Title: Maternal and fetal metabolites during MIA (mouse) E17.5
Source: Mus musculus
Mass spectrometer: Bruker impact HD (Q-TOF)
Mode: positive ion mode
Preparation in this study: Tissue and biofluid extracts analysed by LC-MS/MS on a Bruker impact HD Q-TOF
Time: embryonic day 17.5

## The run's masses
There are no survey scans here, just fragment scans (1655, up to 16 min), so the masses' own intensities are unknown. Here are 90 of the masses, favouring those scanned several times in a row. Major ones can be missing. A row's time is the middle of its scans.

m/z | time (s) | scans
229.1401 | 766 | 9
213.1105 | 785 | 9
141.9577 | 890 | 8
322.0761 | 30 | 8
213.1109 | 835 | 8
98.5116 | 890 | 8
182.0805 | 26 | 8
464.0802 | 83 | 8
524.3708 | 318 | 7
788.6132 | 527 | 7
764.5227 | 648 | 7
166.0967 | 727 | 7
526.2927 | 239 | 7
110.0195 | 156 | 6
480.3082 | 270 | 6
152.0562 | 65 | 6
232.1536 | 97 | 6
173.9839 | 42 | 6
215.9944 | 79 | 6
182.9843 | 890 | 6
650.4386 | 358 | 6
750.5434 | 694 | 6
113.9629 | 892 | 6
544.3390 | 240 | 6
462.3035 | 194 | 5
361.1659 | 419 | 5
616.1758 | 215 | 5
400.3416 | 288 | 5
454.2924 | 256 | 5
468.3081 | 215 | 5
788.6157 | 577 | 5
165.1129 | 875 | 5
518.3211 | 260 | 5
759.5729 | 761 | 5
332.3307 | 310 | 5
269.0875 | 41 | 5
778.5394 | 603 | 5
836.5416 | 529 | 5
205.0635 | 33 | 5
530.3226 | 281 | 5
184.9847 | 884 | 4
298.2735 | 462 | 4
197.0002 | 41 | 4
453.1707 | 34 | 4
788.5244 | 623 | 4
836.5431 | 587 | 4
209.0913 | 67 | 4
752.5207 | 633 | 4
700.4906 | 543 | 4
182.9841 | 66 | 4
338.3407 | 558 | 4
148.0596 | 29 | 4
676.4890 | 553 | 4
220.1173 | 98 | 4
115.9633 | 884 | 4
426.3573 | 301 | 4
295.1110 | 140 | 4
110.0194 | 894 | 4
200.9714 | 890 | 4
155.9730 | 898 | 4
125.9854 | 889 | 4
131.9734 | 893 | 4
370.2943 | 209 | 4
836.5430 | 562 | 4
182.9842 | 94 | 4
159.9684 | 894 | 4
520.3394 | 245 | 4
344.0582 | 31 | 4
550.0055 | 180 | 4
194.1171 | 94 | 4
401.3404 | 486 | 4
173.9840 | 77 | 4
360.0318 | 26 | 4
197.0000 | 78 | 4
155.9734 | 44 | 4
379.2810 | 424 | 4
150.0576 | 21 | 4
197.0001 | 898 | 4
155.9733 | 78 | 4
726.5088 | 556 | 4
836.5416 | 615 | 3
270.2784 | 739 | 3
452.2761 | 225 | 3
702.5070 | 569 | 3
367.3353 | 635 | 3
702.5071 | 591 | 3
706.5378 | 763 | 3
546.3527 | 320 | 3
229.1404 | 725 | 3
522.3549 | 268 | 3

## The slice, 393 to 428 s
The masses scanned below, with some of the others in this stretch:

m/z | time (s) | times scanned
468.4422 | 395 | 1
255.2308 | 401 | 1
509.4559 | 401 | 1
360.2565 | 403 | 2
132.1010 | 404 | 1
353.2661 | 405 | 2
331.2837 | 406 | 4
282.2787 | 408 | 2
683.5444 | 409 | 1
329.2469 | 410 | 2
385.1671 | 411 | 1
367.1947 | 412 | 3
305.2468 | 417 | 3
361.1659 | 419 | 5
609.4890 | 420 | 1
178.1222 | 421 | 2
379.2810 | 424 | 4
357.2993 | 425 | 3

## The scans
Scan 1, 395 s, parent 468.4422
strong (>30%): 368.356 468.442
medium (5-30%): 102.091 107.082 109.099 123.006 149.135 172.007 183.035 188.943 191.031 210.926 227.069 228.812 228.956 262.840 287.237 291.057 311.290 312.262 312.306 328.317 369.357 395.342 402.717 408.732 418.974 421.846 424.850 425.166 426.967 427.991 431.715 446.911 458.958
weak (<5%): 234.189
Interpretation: Ion formula probably C29H58NO3+. This scan alone may not settle the call.

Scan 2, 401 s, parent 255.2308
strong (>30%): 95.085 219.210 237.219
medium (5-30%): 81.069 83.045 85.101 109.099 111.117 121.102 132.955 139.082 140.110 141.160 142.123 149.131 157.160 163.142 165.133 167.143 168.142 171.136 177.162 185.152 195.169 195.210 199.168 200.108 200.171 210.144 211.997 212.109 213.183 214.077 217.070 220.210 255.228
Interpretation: The ion is C16H31O2+.

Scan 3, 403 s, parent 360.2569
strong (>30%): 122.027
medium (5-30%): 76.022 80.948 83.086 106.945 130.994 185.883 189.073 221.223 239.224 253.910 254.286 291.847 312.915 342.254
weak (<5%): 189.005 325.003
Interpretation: Likely formula C19H37NO3S ([M+H]+, ion C19H38NO3S+). Estimated probability 0.72. Class: Carboxylic acids and derivatives.
Peak assignments: m/z 189.073 C12H13S+; m/z 122.027 C3H8NO2S+; m/z 76.022 C2H6NS+
Chance of each structure for C19H37NO3S [M+H]+: 0.39 N-palmitoyl-cysteine, CCCCCCCCCCCCCCCC(=O)NC(CS)C(=O)O; 0.61 something else

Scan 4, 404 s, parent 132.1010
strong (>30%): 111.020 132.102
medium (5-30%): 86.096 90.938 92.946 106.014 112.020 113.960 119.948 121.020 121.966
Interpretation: Ion formula probably C6H14NO2+. This scan alone may not settle the call.

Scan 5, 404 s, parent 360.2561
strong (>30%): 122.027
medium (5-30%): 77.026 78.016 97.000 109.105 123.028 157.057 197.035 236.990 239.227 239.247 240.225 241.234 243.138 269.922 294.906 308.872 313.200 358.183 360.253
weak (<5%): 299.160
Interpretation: Likely formula C19H37NO3S ([M+H]+, ion C19H38NO3S+). Estimated probability 0.71. Class: Carboxylic acids and derivatives.
Peak assignments: m/z 360.253 C19H38NO3S+ (precursor); m/z 122.027 C3H8NO2S+
Chance of each structure for C19H37NO3S [M+H]+: 0.39 N-palmitoyl-cysteine, CCCCCCCCCCCCCCCC(=O)NC(CS)C(=O)O; 0.61 something else

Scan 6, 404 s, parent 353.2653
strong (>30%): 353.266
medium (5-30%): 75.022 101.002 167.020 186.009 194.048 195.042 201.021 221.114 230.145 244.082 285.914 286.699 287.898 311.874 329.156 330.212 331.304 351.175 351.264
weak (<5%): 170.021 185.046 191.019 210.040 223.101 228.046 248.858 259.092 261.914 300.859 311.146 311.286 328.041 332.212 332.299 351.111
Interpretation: Ion formula probably C19H38NaO4+. This ion alone may not settle the call.

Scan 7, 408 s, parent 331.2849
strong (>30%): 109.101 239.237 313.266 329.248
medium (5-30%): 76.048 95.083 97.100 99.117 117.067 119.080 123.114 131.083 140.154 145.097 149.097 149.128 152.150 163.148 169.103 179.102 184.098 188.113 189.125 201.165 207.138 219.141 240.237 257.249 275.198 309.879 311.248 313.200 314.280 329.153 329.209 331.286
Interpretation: Ion formula probably C19H39O4+. Some main peaks are unassigned, so the spectrum may be mixed.

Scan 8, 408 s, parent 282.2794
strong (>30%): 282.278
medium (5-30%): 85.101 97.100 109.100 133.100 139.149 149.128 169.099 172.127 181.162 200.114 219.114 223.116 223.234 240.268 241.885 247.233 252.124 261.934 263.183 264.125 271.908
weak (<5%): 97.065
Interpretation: The ion is C18H36NO+. This scan alone may not settle the call.

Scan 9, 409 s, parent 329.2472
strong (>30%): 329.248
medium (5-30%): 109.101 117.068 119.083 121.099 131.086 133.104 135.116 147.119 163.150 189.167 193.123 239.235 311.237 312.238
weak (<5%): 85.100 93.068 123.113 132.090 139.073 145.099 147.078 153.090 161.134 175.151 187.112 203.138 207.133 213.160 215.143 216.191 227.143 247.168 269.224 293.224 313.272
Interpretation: The ion is C22H33O2+.

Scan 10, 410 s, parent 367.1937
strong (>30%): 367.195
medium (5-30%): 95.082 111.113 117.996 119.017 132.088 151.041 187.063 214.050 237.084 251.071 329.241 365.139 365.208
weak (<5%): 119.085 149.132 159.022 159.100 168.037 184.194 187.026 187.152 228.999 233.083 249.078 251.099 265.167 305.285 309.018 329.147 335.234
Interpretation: Low-mass fragments fit 149.132 C11H17+, 119.085 C9H11+.

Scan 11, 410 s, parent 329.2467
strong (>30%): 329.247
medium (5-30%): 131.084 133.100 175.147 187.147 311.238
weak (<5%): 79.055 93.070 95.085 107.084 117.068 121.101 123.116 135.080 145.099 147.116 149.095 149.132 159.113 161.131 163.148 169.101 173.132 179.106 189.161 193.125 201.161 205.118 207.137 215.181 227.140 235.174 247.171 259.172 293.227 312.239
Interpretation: The ion is C22H33O2+. Estimated probability 1.00.
Peak assignments: m/z 329.247 C22H33O2+ (precursor); m/z 293.227 C22H29+ loss of 2 H2O; m/z 207.137 C13H19O2+; m/z 187.147 C14H19+; m/z 179.106 C11H15O2+; m/z 175.147 C13H19+; m/z 173.132 C13H17+; m/z 169.101 C13H13+; m/z 163.148 C12H19+; m/z 149.132 C11H17+; m/z 149.095 C10H13O+; m/z 147.116 C11H15+; m/z 135.080 C9H11O+; m/z 133.100 C10H13+; m/z 131.084 C10H11+; m/z 123.116 C9H15+; m/z 121.101 C9H13+; m/z 107.084 C8H11+; m/z 95.085 C7H11+; m/z 93.070 C7H9+; m/z 79.055 C6H7+

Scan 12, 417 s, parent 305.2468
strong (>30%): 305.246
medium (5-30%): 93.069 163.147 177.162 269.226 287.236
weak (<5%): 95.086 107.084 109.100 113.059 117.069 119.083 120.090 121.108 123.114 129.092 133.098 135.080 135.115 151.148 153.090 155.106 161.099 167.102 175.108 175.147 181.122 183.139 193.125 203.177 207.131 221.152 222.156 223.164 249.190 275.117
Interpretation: The ion is C20H33O2+.

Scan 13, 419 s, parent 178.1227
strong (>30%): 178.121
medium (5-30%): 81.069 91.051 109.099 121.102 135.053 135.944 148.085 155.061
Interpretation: Ion formula probably C11H16NO+.

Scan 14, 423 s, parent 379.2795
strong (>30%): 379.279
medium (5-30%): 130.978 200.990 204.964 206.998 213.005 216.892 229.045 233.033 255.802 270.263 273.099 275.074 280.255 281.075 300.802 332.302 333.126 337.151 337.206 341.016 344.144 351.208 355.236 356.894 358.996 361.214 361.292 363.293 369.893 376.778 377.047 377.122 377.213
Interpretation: The ion is C21H40NaO4+. This ion alone may not settle the call. Some main peaks are unassigned, so the spectrum may be mixed.

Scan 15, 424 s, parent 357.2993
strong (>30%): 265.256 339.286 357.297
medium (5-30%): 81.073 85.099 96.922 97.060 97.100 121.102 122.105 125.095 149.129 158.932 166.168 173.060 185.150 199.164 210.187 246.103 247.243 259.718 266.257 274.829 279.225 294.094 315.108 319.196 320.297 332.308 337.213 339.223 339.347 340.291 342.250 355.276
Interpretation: The ion is C21H41O4+. Some main peaks are unassigned, so the spectrum may be mixed.

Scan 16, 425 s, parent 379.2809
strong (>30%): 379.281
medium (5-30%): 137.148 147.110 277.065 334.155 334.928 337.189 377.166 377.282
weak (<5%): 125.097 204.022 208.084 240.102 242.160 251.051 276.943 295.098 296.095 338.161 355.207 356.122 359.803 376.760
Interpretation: The ion is C21H40NaO4+. This ion alone may not settle the call.

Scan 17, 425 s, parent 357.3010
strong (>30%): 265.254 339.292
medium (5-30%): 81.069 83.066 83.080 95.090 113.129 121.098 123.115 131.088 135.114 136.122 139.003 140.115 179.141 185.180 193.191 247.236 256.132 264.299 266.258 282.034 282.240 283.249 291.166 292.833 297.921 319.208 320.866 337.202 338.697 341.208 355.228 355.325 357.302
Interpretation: The ion is C21H41O4+. This scan alone may not settle the call.

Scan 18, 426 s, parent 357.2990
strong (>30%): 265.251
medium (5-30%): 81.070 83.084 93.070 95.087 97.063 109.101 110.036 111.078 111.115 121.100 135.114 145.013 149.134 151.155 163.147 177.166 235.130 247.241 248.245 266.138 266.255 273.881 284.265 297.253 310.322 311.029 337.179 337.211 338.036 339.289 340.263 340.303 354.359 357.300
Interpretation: A weak lead: MG 18:1, C21H40O4, [M+H]+. This scan alone may not settle the call. Estimated probability 0.69.
Peak assignments: m/z 357.300 C21H41O4+ (precursor); m/z 339.289 C21H39O3+ loss of H2O; m/z 265.251 C18H33O+ loss of C3H8O3; m/z 247.241 C18H31+; m/z 163.147 C12H19+; m/z 121.100 C9H13+; m/z 109.101 C8H13+; m/z 97.063 C6H9O+; m/z 93.070 C7H9+; m/z 81.070 C6H9+

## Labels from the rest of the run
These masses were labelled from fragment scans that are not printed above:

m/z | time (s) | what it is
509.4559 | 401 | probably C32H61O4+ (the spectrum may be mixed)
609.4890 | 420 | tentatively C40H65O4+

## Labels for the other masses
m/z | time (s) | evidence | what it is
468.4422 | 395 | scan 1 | tentatively C29H58NO3+
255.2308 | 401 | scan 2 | probably C16H31O2+
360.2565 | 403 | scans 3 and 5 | probably C19H37NO3S [M+H]+
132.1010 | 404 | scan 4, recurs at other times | tentatively C6H14NO2+ (perhaps background, or a peak's tail)
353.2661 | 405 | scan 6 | tentatively C19H38NaO4+
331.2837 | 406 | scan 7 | tentatively C19H39O4+ (the spectrum may be mixed)
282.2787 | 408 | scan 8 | probably C18H36NO+
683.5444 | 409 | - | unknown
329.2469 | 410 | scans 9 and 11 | probably C22H33O2+
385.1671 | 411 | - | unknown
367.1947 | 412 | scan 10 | unknown
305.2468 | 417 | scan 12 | probably C20H33O2+
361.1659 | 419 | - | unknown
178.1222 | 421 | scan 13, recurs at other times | tentatively C11H16NO+ (perhaps background, or a peak's tail)
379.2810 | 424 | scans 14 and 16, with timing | probably [M+Na]+ of the molecule that gives 357.2993 (tentatively MG 18:1)
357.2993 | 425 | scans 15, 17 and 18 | tentatively MG 18:1, C21H40O4 [M+H]+

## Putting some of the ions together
- At 425 s, 2 masses probably come from one molecule, tentatively MG 18:1 (C21H40O4): 357.2993 [M+H]+ and 379.2810 [M+Na]+.